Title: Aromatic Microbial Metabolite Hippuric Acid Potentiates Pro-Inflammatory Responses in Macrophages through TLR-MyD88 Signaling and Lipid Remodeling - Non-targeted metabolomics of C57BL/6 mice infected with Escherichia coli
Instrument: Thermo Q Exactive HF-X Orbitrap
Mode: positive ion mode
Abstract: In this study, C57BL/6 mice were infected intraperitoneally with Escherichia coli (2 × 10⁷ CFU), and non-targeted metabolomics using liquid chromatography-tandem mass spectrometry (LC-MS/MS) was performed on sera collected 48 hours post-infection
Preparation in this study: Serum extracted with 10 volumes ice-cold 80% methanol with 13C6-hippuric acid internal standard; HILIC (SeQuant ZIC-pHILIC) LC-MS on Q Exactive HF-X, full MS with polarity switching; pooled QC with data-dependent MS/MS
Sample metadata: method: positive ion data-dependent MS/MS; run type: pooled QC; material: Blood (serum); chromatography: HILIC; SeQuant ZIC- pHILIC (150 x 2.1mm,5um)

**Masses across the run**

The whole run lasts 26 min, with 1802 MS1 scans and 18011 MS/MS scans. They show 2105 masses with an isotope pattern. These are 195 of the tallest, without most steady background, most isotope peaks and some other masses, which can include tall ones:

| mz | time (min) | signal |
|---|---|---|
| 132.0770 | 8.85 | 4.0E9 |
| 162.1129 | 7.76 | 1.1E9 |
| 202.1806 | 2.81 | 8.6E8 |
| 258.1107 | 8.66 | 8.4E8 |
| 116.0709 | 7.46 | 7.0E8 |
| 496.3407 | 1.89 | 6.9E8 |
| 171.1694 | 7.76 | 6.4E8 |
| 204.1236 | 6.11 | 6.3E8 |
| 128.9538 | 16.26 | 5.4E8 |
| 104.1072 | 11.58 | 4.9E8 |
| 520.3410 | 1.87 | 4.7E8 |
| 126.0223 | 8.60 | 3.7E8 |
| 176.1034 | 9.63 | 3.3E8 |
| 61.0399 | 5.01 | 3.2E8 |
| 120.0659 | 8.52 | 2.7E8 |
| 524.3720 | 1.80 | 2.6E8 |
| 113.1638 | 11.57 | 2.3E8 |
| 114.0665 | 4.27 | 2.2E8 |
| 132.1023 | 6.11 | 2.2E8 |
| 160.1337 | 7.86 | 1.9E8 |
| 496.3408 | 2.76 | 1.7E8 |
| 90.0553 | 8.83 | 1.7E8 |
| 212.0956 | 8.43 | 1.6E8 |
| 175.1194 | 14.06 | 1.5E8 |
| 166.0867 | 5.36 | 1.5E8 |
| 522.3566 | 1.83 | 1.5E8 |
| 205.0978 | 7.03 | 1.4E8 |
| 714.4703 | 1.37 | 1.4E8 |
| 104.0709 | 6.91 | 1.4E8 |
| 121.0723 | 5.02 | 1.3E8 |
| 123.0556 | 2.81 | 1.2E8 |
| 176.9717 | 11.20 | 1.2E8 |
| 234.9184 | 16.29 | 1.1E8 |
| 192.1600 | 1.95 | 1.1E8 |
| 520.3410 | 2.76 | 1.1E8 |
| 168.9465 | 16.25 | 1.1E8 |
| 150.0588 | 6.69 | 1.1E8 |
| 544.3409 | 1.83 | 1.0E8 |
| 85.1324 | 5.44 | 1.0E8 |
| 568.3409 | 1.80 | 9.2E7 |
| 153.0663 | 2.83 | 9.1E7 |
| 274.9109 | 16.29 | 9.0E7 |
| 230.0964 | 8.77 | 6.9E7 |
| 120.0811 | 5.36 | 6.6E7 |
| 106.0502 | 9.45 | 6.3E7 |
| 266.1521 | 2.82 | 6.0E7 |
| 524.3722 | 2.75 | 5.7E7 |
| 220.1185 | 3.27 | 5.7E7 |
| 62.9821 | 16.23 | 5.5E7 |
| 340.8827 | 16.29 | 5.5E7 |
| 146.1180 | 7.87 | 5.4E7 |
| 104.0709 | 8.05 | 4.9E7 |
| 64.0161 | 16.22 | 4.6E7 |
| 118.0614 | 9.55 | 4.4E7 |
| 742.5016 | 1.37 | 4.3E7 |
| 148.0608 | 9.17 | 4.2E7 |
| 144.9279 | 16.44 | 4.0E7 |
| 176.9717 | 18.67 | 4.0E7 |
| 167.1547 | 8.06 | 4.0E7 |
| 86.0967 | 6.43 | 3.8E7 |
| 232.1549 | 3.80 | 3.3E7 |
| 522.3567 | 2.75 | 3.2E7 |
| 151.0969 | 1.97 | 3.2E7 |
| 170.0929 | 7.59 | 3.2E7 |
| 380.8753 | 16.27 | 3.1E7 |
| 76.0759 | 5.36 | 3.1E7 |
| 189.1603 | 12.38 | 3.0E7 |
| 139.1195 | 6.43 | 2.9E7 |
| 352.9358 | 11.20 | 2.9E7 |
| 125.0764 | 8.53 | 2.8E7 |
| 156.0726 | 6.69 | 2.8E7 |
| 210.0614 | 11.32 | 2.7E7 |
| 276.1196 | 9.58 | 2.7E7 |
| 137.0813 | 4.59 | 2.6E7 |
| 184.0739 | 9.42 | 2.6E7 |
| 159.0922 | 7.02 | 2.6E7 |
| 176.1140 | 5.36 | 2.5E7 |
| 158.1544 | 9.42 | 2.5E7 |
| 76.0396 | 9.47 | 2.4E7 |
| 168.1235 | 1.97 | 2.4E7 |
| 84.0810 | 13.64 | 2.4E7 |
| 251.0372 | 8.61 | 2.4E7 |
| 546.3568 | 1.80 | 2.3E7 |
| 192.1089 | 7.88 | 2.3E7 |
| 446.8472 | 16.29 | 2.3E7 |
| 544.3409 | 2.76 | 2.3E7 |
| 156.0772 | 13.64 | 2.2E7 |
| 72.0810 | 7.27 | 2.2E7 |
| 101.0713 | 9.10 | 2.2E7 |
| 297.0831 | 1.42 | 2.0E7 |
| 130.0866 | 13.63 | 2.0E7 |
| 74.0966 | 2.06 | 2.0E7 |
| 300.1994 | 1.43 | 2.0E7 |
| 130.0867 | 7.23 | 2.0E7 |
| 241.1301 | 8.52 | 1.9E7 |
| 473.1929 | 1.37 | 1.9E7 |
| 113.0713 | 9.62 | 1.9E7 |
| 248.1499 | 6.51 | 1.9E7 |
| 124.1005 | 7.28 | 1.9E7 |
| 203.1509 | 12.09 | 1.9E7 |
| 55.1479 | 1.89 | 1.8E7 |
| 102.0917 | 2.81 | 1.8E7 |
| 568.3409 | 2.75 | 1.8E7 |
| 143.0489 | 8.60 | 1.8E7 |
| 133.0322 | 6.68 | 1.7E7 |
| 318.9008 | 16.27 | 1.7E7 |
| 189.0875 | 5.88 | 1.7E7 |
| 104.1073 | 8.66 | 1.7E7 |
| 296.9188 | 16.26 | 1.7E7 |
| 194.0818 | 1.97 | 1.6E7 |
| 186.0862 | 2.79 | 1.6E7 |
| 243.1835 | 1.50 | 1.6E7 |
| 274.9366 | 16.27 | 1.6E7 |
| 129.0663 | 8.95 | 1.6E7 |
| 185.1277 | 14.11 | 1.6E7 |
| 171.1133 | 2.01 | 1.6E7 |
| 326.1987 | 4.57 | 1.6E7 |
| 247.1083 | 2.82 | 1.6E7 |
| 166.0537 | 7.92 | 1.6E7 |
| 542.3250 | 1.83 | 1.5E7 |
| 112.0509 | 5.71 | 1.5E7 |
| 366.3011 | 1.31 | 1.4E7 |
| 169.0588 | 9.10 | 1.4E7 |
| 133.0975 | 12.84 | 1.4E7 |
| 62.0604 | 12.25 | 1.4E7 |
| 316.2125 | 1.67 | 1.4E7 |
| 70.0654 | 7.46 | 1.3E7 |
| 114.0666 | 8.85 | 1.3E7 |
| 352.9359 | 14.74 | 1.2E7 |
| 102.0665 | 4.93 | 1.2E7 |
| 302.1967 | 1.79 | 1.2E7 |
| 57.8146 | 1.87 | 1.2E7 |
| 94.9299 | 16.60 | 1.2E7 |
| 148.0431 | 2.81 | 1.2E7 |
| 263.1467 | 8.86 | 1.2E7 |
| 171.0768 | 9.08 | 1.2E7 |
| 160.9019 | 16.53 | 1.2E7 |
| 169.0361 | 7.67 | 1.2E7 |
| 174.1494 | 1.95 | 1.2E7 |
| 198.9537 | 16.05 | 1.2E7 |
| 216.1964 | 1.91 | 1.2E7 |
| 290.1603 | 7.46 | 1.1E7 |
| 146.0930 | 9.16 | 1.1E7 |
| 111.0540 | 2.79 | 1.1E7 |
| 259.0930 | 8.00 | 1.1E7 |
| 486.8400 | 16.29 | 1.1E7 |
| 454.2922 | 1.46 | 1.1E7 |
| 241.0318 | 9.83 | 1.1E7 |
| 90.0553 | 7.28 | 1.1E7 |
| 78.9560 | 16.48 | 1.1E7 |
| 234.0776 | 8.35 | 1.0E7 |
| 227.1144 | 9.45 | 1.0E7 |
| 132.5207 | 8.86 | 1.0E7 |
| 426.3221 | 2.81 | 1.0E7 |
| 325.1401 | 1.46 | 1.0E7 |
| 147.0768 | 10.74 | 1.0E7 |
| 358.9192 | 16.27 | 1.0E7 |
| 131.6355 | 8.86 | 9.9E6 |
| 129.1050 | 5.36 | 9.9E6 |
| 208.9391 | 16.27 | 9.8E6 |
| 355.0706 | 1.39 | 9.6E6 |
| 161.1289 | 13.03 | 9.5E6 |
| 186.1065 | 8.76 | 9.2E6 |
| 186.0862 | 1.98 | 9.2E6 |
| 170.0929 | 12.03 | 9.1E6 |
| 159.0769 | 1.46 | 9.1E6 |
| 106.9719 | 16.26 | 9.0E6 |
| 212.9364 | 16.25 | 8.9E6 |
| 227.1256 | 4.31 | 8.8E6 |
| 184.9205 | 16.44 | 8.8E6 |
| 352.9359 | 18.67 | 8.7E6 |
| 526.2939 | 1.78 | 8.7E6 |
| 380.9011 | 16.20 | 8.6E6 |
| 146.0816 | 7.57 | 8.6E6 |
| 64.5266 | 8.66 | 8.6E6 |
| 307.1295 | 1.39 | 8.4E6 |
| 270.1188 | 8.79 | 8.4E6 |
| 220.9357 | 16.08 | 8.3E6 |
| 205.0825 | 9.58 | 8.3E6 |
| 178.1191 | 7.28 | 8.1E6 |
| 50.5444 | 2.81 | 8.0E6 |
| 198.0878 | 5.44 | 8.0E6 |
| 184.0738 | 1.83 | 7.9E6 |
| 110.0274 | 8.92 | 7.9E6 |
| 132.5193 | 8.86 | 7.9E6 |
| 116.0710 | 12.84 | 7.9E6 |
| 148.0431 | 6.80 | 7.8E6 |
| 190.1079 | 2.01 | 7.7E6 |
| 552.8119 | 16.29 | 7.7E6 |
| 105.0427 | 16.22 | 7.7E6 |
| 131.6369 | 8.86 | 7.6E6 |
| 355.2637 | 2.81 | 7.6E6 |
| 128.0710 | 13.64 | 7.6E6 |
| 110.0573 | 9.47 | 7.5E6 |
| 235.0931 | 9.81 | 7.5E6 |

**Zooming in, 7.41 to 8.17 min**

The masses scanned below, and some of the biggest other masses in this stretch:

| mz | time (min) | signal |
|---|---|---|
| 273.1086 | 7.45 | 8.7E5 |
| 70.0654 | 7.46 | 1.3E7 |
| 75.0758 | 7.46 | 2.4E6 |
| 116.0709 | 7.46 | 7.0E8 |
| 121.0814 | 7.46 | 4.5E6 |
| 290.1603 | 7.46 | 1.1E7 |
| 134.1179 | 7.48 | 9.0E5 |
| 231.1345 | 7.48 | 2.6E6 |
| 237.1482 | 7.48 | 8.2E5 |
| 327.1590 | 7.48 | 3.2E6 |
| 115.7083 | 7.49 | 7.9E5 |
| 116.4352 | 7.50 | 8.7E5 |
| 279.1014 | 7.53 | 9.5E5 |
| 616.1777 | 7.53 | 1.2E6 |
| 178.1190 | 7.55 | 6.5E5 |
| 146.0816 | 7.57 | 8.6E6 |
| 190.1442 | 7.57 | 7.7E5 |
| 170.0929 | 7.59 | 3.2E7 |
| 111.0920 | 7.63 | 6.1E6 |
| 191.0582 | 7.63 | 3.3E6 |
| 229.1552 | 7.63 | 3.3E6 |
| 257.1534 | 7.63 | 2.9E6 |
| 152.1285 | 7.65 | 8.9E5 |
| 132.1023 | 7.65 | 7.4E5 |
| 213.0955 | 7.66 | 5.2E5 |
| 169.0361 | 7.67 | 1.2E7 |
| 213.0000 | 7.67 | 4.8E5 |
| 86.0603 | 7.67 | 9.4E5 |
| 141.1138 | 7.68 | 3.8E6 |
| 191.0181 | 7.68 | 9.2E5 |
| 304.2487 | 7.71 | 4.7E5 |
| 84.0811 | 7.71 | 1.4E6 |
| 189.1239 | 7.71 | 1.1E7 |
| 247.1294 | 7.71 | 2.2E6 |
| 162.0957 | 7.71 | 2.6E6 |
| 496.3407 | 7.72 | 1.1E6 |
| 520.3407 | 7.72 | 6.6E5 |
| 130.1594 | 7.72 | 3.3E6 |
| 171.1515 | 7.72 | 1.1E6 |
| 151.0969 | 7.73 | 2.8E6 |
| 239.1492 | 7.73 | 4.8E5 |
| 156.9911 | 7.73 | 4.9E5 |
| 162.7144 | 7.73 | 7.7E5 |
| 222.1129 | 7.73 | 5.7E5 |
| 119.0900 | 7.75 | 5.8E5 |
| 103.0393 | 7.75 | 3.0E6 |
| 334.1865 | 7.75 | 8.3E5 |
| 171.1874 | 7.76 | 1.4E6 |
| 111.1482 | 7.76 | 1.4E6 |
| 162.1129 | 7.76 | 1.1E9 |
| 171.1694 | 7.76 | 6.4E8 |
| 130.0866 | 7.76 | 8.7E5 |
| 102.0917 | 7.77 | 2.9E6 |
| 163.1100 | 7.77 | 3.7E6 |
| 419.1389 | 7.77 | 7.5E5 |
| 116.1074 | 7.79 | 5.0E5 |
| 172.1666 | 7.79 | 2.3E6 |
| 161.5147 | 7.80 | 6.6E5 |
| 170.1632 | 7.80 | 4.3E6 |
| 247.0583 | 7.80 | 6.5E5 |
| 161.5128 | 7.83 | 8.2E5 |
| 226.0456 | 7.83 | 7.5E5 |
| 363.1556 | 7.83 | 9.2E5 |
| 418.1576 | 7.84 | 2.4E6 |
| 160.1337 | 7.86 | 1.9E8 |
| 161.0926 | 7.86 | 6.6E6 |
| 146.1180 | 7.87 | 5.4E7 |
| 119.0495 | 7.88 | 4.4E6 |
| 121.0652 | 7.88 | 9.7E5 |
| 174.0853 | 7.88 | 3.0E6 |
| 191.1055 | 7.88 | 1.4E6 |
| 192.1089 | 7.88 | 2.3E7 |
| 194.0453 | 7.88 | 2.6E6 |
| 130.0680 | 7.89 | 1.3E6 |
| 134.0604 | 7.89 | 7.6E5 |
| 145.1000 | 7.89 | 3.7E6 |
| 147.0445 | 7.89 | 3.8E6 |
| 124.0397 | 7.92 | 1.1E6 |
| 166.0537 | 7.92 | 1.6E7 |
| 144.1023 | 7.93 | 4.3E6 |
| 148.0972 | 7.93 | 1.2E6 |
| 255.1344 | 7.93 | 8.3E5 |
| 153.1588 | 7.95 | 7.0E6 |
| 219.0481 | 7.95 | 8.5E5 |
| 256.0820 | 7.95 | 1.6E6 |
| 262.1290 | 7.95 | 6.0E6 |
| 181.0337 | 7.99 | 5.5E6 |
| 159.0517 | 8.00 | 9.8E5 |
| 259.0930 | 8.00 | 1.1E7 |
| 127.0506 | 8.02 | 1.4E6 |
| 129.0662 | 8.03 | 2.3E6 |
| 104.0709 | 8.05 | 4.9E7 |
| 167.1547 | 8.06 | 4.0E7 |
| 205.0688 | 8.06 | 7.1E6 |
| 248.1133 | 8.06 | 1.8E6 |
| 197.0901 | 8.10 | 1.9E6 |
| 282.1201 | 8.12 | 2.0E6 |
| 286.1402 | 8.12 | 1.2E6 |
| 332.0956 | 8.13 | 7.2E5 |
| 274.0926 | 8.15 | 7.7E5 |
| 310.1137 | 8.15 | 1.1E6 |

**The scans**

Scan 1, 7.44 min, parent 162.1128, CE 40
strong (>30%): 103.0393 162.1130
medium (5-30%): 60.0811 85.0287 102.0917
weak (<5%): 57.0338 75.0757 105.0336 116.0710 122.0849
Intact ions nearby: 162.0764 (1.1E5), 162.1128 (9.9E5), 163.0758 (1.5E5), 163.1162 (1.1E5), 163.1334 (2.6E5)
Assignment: Ion formula C7H16NO3+; adduct and structure open. (p = 1.00).
Peak assignments:
m/z 57.0338 C3H5O+
m/z 60.0811 C3H10N+
m/z 85.0287 C4H5O2+
m/z 102.0917 C5H12NO+
m/z 103.0393 C4H7O3+
m/z 116.0710 C5H10NO2+
m/z 162.1130 precursor

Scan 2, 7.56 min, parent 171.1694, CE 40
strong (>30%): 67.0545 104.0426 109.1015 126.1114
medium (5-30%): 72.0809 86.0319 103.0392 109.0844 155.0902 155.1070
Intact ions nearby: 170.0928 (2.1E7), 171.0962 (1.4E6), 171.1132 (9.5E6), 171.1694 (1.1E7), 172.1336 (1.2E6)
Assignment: Losses from the precursor: C2H7N to 126.1114.

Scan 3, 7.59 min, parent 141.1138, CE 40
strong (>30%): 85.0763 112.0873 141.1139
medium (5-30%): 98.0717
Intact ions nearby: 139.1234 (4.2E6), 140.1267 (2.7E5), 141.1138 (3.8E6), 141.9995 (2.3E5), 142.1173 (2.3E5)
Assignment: [M+H]+ of C6H12N4; probably Methenamine, C1N2CN3CN1CN(C2)C3 or a near isomer. (p = 0.80).
Peak assignments:
m/z 85.0763 C4H9N2+
m/z 98.0717 C4H8N3+
m/z 112.0873 C5H10N3+
m/z 141.1139 precursor
Chance of each structure for C6H12N4 [M+H]+:
Methenamine, C1N2CN3CN1CN(C2)C3, p=0.40
1,2,3,4,5,6,7,8-octahydropyrazino[2,3-b]pyrazine, C1CNC2=C(N1)NCCN2, p=0.04
something else, p=0.56

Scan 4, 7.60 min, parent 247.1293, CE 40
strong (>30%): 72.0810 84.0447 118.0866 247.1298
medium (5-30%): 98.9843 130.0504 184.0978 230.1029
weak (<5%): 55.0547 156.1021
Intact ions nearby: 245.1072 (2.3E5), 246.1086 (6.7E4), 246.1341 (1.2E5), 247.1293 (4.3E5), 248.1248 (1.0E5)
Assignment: Likely gamma-glutamylvaline, CC(C)C(NC(=O)CCC(N)C(=O)O)C(=O)O (C10H18N2O5, [M+H]+). (p = 0.71). Class: Carboxylic acids and derivatives.
Peak assignments:
m/z 55.0547 C4H7+
m/z 72.0810 C4H10N+ valine immonium
m/z 84.0447 C4H6NO+
m/z 118.0866 C5H12NO2+ (*NC(C(=O)O)C(C)C)
m/z 130.0504 C5H8NO3+ (*C(=O)CCC(N)C(=O)O)
m/z 156.1021 C8H14NO2+
m/z 184.0978 C9H14NO3+
m/z 230.1029 C10H16NO5+
m/z 247.1298 precursor
Chance of each structure for C10H18N2O5 [M+H]+:
gamma-glutamylvaline, CC(C)C(NC(=O)CCC(N)C(=O)O)C(=O)O, p=0.71
2-amino-5-[[(1S)-1-carboxybutyl]amino]-5-oxopentanoic acid, CCCC(NC(=O)CCC(N)C(=O)O)C(=O)O, p=0.04
something else, p=0.25

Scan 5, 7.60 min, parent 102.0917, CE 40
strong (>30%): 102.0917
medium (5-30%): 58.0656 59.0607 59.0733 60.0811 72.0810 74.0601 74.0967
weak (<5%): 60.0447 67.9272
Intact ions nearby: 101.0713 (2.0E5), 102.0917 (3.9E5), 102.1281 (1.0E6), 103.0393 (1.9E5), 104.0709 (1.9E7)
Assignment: Appears at about the same time as scan 1, whose fragments include this mass, so it may be a piece broken off in the ion source. Going by this scan only: Ion formula C5H12NO+; adduct and structure open. Possibly formed in the source. (p = 1.00).
Peak assignments:
m/z 58.0656 C3H8N+
m/z 60.0447 C2H6NO+
m/z 60.0811 C3H10N+
m/z 72.0810 C4H10N+
m/z 74.0601 C3H8NO+
m/z 74.0967 C4H12N+
m/z 102.0917 precursor

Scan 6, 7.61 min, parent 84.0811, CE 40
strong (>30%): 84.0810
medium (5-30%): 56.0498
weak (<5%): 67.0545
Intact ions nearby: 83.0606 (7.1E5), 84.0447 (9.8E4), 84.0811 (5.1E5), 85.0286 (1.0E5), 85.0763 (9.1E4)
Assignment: Ion formula C5H10N+; adduct and structure open. Possibly formed in the source. (p = 1.00).
Peak assignments:
m/z 56.0498 C3H6N+
m/z 67.0545 C5H7+
m/z 84.0810 precursor

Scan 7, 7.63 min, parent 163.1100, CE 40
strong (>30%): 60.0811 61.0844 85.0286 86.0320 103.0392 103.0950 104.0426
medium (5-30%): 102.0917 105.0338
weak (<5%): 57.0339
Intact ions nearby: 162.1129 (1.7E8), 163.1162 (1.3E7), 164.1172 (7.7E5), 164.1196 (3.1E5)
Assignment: By mass alone: 102.0917 C5H12NO+, 60.0811 C3H10N+. The spectrum may be mixed.

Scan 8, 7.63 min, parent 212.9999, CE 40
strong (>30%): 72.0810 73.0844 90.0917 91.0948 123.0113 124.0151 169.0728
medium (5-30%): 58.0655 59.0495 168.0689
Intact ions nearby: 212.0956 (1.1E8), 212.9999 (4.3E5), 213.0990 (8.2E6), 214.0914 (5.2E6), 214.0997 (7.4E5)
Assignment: Unassigned. The spectrum may be mixed.

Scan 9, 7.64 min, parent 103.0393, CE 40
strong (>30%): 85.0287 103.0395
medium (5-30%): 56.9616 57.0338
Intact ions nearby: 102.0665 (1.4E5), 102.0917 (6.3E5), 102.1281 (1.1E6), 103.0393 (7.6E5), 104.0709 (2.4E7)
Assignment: Elutes with scan 1, which has this ion among its fragments, so it may be a piece formed before the scan. Going by this scan only: Ion C4H7O3+, likely [M+H]+ of C4H6O3; structure open. (p = 0.78).
Peak assignments:
m/z 57.0338 C3H5O+
m/z 85.0287 C4H5O2+
m/z 103.0395 precursor
Chance of each structure for C4H6O3 [M+H]+:
Acetic anhydride, CC(=O)OC(C)=O, p=0.32
Acetoacetic acid, CC(=O)CC(=O)O, p=0.06
Succinic acid semialdehyde, O=CCCC(=O)O, p=0.06
something else, p=0.56

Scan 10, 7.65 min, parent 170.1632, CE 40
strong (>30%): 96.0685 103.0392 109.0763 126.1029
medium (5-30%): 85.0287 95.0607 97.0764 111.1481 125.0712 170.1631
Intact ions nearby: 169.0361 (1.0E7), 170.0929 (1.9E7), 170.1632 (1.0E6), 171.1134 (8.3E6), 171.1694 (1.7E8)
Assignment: No annotation. The spectrum may be mixed.

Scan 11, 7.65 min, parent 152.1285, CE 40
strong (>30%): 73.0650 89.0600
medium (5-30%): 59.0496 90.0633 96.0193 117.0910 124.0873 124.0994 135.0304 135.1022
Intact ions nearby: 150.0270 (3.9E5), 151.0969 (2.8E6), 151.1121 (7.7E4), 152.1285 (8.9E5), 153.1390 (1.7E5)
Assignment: Ion formula C6H18NO3+; adduct and structure open. This ion alone may not settle the call. (p = 0.98).
Peak assignments:
m/z 59.0496 C3H7O+
m/z 73.0650 C4H9O+
m/z 89.0600 C4H9O2+
m/z 117.0910 C6H13O2+
m/z 135.1022 C6H15O3+

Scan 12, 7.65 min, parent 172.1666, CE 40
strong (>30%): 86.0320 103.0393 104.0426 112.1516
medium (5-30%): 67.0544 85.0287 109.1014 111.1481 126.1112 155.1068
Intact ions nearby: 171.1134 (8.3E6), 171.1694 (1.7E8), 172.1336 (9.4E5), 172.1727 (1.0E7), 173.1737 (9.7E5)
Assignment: Unassigned. The spectrum may be mixed.

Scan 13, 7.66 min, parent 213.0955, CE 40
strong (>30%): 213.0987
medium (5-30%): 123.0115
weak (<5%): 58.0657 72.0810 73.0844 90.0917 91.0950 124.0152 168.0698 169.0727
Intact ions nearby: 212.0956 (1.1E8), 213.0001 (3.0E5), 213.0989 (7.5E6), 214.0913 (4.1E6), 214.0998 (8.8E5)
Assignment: By mass alone: 90.0917 C4H12NO+, 58.0657 C3H8N+. The spectrum may be mixed.

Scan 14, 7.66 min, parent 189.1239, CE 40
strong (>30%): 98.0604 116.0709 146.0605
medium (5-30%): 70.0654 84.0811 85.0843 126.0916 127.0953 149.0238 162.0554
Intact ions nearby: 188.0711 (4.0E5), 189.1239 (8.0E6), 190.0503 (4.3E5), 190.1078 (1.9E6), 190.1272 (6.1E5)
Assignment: Ion formula C8H17N2O3+; adduct and structure open. (p = 0.99). Class: Carboxylic acids and derivatives.
Peak assignments:
m/z 70.0654 C4H8N+
m/z 84.0811 C5H10N+
m/z 98.0604 C5H8NO+
m/z 116.0709 C5H10NO2+
m/z 126.0916 C7H12NO+

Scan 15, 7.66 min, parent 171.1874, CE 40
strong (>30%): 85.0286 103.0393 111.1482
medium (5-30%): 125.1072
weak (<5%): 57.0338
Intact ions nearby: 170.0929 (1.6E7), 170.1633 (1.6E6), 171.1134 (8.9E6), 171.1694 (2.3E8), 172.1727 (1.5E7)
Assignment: No annotation. The spectrum may be mixed.

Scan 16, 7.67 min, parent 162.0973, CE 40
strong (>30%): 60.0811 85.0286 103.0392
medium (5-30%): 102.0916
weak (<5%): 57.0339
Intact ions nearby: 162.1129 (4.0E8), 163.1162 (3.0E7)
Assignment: No annotation. The spectrum may be mixed.

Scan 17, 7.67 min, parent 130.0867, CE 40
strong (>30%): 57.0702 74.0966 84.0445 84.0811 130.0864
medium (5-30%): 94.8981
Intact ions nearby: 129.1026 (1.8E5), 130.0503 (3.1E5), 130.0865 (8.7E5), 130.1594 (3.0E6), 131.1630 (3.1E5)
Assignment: Ion C6H12NO2+, likely [M+H]+ of C6H11NO2; structure open. (p = 0.93).
Peak assignments:
m/z 57.0702 C4H9+
m/z 74.0966 C4H12N+
m/z 84.0445 C4H6NO+
m/z 84.0811 C5H10N+
m/z 130.0864 precursor
Chance of each structure for C6H11NO2 [M+H]+:
Pipecolic acid, O=C(O)C1CCCCN1, p=0.20
cycloleucine, NC1(C(=O)O)CCCC1, p=0.04
2-imino-3-methylpentanoic acid, CCC(C)C(=N)C(=O)O, p=0.04
N-(2-methylpropyl)-2-oxoacetamide, CC(C)CNC(=O)C=O, p=0.03
something else, p=0.69

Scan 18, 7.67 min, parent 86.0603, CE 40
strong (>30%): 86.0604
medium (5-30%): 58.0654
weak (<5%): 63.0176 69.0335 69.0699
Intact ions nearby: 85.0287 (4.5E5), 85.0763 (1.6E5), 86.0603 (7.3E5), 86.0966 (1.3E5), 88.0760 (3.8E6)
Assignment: Ion C4H8NO+, likely [M+H]+ of C4H7NO; structure open. (p = 0.78).
Peak assignments:
m/z 58.0654 C3H8N+
m/z 69.0335 C4H5O+
m/z 86.0604 precursor
Chance of each structure for C4H7NO [M+H]+:
Methacrylamide, C=C(C)C(N)=O, p=0.36
2-methyl-2H-oxet-3-amine, CC1OC=C1N, p=0.09
3-aminobut-3-en-2-one, C=C(N)C(C)=O, p=0.06
something else, p=0.49

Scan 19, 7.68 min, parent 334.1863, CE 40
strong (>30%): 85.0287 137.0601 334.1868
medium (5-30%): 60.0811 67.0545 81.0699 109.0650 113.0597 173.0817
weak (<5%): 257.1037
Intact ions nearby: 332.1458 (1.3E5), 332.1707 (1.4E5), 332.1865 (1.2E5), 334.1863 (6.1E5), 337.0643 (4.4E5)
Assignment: Tentatively the lipid CAR 8:1;O3 (C15H27NO7, [M+H]+). (p = 0.65).
Peak assignments:
m/z 60.0811 C3H10N+
m/z 67.0545 C5H7+
m/z 81.0699 C6H9+
m/z 85.0287 C4H5O2+
m/z 109.0650 C7H9O+
m/z 113.0597 C6H9O2+
m/z 137.0601 C8H9O2+
m/z 173.0817 C8H13O4+
m/z 257.1037 C12H17O6+
m/z 334.1868 precursor

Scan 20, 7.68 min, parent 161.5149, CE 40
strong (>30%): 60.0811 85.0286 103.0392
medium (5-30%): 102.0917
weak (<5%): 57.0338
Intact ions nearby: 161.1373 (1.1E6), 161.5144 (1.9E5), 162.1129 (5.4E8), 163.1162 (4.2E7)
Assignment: No annotation. The spectrum may be mixed.

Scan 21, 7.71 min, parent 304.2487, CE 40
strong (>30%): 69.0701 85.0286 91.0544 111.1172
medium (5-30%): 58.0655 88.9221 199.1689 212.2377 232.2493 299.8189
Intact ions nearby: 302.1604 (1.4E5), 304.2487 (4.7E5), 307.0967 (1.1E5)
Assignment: Ion formula C16H34NO4+; adduct and structure open. (p = 0.99).
Peak assignments:
m/z 69.0701 C5H9+
m/z 85.0286 C4H5O2+
m/z 91.0544 C7H7+
m/z 111.1172 C8H15+
m/z 199.1689 C12H23O2+
m/z 212.2377 C14H30N+

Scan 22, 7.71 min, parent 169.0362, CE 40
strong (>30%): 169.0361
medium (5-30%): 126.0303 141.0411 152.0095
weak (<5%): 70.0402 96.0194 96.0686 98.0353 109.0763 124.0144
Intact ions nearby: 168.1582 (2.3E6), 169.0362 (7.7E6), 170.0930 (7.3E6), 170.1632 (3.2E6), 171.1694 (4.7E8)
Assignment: [M+H]+, C5H4N4O3, O=c1[nH]c2[nH]c(=O)[nH]c(=O)c2[nH]1, Uric acid [level 2]. (Imidazopyrimidines).
Peak assignments:
m/z 96.0194 C3H2N3O+
m/z 98.0353 C3H4N3O+
m/z 124.0144 C4H2N3O2+
m/z 126.0303 C4H4N3O2+
m/z 141.0411 C4H5N4O2+
m/z 169.0361 precursor

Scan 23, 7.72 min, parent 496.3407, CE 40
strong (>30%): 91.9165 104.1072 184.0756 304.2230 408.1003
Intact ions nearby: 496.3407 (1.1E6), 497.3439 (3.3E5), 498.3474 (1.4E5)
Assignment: Ion formula C24H51NO7P+; adduct and structure open.

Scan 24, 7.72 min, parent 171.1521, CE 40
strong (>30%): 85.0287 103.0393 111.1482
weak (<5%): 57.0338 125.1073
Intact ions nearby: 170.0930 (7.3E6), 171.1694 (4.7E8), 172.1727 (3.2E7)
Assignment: No annotation. The spectrum may be mixed.

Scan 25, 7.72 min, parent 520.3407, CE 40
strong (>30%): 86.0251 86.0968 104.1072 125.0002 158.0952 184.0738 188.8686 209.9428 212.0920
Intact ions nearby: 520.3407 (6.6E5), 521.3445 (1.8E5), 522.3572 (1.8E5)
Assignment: lysophosphatidylcholine; LPC 18:2; C26H50NO7P; [M+H]+.
Peak assignments:
m/z 86.0968 C5H12N+
m/z 104.1072 C5H14NO+
m/z 125.0002 C2H6O4P+
m/z 184.0738 C5H15NO4P+
m/z 212.0920 C10H14NO4+

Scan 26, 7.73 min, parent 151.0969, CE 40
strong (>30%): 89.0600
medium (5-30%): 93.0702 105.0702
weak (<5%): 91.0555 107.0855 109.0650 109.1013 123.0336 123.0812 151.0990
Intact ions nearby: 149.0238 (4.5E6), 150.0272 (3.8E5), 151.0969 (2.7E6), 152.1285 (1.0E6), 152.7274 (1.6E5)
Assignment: Ion C6H15O4+, likely [M+H]+ of C6H14O4; structure open. (p = 0.99). Class: Organooxygen compounds.
Peak assignments:
m/z 89.0600 C4H9O2+
Chance of each structure for C6H14O4 [M+H]+:
Triethylene glycol, OCCOCCOCCO, p=0.51
something else, p=0.49

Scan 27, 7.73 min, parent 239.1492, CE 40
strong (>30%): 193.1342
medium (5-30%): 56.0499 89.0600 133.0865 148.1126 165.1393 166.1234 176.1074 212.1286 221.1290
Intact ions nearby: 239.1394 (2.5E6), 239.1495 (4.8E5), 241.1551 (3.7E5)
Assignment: By mass alone: 166.1234 C10H16NO+, 165.1393 C10H17N2+, 133.0865 C6H13O3+, 89.0600 C4H9O2+, 56.0499 C3H6N+. Often a marker: 89.0600 (polyethylene glycol unit); isomers are possible. The spectrum may be mixed.

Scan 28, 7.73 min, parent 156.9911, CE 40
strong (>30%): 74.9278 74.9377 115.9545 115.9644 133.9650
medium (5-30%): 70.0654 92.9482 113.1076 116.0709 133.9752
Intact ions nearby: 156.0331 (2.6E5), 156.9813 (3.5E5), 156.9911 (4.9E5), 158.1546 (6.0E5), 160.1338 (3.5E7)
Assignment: Reads as inorganic or metal-containing ion. (p = 0.80) The spectrum may be mixed.

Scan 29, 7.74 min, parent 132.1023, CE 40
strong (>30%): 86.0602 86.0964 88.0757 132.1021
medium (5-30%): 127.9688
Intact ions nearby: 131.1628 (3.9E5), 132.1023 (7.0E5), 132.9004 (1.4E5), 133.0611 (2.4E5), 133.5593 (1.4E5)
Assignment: Ion C6H14NO2+, likely [M+H]+ of C6H13NO2; structure open. (p = 0.85). Class: Carboxylic acids and derivatives.
Peak assignments:
m/z 86.0602 C4H8NO+
m/z 86.0964 C5H12N+
m/z 88.0757 C4H10NO+
m/z 132.1021 precursor
Chance of each structure for C6H13NO2 [M+H]+:
Isoleucine, CCC(C)C(N)C(=O)O, p=0.11
something else, p=0.89

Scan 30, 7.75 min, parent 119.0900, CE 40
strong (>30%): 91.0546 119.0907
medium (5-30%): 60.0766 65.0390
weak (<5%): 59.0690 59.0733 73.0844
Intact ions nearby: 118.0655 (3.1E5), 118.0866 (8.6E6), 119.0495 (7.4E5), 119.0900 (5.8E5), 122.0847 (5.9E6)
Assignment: Ion formula probably C5H12NO2+. The selected precursor is its M+1 isotope peak. The spectrum may be mixed.

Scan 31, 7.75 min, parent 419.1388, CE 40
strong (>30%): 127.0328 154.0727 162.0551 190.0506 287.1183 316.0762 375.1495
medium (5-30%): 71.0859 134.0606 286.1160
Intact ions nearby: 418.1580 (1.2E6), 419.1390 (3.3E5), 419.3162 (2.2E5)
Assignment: Losses from the precursor: CO2 to 375.1495. By mass alone: 71.0859 C5H11+.

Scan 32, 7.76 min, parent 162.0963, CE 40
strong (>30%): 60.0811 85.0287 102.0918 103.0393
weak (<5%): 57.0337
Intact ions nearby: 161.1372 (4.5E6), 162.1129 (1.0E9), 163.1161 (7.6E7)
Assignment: Ion formula probably C6H13N2O3+. The selected precursor is its M+1 isotope peak. (p = 0.58) The spectrum may be mixed.

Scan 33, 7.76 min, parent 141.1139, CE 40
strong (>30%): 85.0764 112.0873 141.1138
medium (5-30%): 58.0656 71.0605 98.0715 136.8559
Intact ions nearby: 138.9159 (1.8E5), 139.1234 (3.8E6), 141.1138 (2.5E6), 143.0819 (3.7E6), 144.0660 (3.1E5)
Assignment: Level 2: Methenamine | C6H12N4 | [M+H]+ | C1N2CN3CN1CN(C2)C3.
Peak assignments:
m/z 58.0656 C3H8N+
m/z 71.0605 C3H7N2+
m/z 85.0764 C4H9N2+
m/z 98.0715 C4H8N3+
m/z 112.0873 C5H10N3+
m/z 141.1138 precursor

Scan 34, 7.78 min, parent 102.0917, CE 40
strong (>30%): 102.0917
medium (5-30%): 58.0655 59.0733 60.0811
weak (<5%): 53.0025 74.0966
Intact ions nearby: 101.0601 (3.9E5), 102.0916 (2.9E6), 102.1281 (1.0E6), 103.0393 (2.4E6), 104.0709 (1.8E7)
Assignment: This mass peaks at the same time as that of scan 1, whose fragments include this mass, so it may be a piece formed before the scan. Going by this scan only: [M]+ of C5H12NO; probably Glycine betaine aldehyde, C[N+](C)(C)CC=O or a near isomer. (p = 0.83).
Peak assignments:
m/z 58.0655 C3H8N+
m/z 60.0811 C3H10N+
m/z 74.0966 C4H12N+
m/z 102.0917 precursor
Chance of each structure for C5H12NO [M]+:
Glycine betaine aldehyde, C[N+](C)(C)CC=O, p=0.46
something else, p=0.54

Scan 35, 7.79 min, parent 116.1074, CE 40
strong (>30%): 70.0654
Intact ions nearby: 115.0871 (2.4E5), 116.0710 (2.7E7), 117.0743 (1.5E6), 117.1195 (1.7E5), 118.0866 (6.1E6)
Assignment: Ion formula C6H14NO+; adduct and structure open. (p = 1.00).
Peak assignments:
m/z 70.0654 C4H8N+

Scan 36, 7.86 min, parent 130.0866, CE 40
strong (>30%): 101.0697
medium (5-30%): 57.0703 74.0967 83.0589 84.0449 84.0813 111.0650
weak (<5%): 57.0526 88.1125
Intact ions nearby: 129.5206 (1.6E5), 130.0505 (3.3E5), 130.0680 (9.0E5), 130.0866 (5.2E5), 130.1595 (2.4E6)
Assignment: Ion C6H12NO2+, likely [M+H]+ of C6H11NO2; structure open. The spectrum may be mixed.

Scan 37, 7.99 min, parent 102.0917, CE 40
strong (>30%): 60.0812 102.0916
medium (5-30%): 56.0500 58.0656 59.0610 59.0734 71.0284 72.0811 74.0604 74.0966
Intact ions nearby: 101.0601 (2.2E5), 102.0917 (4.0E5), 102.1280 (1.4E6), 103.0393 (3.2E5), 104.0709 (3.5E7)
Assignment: This mass peaks at the same time as that of scan 1, which has this ion among its fragments, so it may be a piece broken off in the ion source. From this scan alone: Ion formula C5H12NO+; adduct and structure open. (p = 1.00).
Peak assignments:
m/z 56.0500 C3H6N+
m/z 58.0656 C3H8N+
m/z 60.0812 C3H10N+
m/z 72.0811 C4H10N+
m/z 74.0604 C3H8NO+
m/z 74.0966 C4H12N+
m/z 102.0916 precursor

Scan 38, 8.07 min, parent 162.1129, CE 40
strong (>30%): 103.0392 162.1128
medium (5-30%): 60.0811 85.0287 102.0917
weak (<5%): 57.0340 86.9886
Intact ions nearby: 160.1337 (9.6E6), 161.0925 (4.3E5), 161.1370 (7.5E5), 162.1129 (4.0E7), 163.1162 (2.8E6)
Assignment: Ion formula C7H16NO3+; adduct and structure open. (p = 1.00).
Peak assignments:
m/z 60.0811 C3H10N+
m/z 85.0287 C4H5O2+
m/z 102.0917 C5H12NO+
m/z 103.0392 C4H7O3+
m/z 162.1128 precursor

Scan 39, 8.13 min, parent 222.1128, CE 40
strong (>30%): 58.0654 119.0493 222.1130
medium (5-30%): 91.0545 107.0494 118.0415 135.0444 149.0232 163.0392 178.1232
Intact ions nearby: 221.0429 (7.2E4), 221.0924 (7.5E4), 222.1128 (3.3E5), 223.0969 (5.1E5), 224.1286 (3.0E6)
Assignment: Ion formula C12H16NO3+; adduct and structure open. (p = 1.00).
Peak assignments:
m/z 58.0654 C3H8N+
m/z 91.0545 C7H7+
m/z 107.0494 C7H7O+
m/z 118.0415 C8H6O+•
m/z 119.0493 C8H7O+
m/z 135.0444 C8H7O2+
m/z 149.0232 C8H5O3+
m/z 163.0392 C9H7O3+
m/z 178.1232 C11H16NO+
m/z 222.1130 precursor

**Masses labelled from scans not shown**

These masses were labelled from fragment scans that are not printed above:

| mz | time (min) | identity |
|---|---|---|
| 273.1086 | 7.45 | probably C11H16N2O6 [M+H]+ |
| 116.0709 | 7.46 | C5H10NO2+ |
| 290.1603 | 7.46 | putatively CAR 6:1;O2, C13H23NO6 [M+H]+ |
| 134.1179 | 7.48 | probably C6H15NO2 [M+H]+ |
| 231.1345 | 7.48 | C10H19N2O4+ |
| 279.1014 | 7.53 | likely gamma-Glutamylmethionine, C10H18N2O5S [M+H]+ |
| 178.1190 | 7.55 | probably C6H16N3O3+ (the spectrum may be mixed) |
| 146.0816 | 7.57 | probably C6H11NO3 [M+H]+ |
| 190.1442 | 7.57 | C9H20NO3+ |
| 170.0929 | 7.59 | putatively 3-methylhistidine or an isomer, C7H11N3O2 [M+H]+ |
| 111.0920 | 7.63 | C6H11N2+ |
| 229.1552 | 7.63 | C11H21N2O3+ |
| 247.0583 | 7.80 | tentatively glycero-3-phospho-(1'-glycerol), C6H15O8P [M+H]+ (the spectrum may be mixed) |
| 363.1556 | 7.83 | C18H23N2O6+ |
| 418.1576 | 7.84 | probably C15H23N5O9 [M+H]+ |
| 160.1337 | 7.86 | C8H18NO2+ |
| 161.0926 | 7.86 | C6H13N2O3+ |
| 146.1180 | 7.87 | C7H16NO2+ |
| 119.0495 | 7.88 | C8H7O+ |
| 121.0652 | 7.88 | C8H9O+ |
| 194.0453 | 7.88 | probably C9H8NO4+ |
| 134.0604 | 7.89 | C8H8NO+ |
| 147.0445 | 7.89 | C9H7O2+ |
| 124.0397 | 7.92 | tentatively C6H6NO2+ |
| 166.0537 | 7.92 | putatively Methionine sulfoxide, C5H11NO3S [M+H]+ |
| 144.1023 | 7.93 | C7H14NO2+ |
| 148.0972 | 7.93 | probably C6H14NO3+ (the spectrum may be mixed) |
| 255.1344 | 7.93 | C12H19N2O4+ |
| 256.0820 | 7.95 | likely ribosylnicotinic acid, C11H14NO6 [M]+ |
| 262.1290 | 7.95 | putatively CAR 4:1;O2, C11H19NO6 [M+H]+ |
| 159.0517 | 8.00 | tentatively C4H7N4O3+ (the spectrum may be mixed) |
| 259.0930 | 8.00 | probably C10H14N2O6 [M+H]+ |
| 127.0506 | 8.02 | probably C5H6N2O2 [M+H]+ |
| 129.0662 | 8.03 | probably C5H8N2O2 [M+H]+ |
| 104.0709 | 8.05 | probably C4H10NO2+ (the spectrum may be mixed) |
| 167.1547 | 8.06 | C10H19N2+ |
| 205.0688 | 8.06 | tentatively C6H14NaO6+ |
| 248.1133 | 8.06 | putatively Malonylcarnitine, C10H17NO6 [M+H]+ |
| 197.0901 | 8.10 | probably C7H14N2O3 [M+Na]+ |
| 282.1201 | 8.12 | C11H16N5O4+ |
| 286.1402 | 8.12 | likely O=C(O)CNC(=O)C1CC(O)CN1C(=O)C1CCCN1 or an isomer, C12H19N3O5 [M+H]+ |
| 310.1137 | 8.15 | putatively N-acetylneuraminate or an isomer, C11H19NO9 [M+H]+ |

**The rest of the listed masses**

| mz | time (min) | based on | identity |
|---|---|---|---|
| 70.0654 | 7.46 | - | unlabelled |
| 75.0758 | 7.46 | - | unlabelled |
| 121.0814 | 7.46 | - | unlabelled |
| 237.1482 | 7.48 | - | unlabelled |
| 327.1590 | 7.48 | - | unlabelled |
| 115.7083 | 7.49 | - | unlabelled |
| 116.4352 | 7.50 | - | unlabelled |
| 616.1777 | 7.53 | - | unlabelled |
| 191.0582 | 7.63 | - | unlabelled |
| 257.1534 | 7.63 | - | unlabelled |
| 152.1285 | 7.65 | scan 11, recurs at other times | probably C6H18NO3+ (perhaps background, or a peak's tail) |
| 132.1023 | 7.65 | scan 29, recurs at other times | probably C6H13NO2 [M+H]+ (perhaps background, or a peak's tail) |
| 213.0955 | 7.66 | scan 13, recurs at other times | unlabelled (perhaps background, or a peak's tail) |
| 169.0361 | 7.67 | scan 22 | putatively Uric acid, C5H4N4O3 [M+H]+ |
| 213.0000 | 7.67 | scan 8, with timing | probably [M+2Na-H]+ of the molecule that gives 169.0361 (putatively Uric acid) |
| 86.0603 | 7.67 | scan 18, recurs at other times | probably C4H7NO [M+H]+ (perhaps background, or a peak's tail) |
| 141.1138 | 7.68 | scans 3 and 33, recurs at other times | likely Methenamine or an isomer, C6H12N4 [M+H]+, usually a lab contaminant (perhaps background, or a peak's tail) |
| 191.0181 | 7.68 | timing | probably [M+Na]+ of the molecule that gives 169.0361 (putatively Uric acid) |
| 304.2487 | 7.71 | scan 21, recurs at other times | C16H34NO4+ (perhaps background, or a peak's tail) |
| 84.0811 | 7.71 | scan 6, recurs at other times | C5H10N+ (perhaps background, or a peak's tail) |
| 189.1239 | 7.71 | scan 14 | C8H17N2O3+ |
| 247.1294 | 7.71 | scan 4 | likely gamma-glutamylvaline, C10H18N2O5 [M+H]+ |
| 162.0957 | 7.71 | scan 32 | perhaps an isotope peak of C6H13N2O3+ |
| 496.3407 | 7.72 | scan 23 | probably C24H51NO7P+ |
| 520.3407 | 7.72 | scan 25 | LPC 18:2, C26H50NO7P [M+H]+ |
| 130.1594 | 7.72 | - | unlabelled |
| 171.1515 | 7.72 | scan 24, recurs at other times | unlabelled (perhaps background, or a peak's tail) |
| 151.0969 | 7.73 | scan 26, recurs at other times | probably C6H14O4 [M+H]+ (perhaps background, or a peak's tail) |
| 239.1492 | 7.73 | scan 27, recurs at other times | unlabelled (perhaps background, or a peak's tail) |
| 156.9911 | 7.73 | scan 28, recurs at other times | probably an inorganic or metal-containing ion (perhaps background, or a peak's tail) |
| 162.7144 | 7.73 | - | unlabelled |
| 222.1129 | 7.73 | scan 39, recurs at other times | C12H16NO3+ (perhaps background, or a peak's tail) |
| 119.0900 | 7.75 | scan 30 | perhaps an isotope peak of C5H12NO2+ |
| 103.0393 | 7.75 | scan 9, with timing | C4H7O3+, probably an in-source fragment of the molecule that gives 162.1129 (C7H16NO3+) |
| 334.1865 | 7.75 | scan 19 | tentatively CAR 8:1;O3, C15H27NO7 [M+H]+ |
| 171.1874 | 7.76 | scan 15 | unlabelled |
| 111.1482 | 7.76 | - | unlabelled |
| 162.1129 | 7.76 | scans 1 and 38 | C7H16NO3+ |
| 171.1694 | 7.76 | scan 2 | unlabelled |
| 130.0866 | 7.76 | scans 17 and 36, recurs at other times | probably C6H11NO2 [M+H]+ (perhaps background, or a peak's tail) |
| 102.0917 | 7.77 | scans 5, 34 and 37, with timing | likely Glycine betaine aldehyde or an isomer, C5H12NO [M]+, though it may just be an in-source fragment of the molecule that gives 162.1129 (C7H16NO3+) |
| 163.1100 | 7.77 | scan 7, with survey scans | probably an isotope peak of 162.1129 |
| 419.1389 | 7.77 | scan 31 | unlabelled |
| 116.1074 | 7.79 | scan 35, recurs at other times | C6H14NO+ (perhaps background, or a peak's tail) |
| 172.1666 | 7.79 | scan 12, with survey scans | probably an isotope peak of 171.1694 |
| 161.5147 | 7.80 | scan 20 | unlabelled |
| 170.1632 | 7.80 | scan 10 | unlabelled |
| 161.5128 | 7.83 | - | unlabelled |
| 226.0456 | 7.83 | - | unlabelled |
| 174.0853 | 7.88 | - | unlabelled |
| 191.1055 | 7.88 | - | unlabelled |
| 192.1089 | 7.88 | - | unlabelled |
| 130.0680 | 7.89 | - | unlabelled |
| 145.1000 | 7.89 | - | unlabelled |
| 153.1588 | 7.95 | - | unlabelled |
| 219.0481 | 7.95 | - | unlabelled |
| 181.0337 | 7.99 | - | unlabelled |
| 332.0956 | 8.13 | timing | probably [M+Na]+ of the molecule that gives 310.1137 (putatively N-acetylneuraminate or an isomer) |
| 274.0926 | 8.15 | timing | probably [M+H-2H2O]+ of the molecule that gives 310.1137 (putatively N-acetylneuraminate or an isomer) |

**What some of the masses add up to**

- At 7.67 min, 3 masses probably come from one molecule, putatively Uric acid (C5H4N4O3): 169.0361 [M+H]+, 191.0181 [M+Na]+ and 213.0000 [M+2Na-H]+.
- At 8.15 min, 3 masses probably come from one molecule, putatively N-acetylneuraminate or an isomer (C11H19NO9): 310.1137 [M+H]+, 332.0956 [M+Na]+ and 274.0926 [M+H-2H2O]+.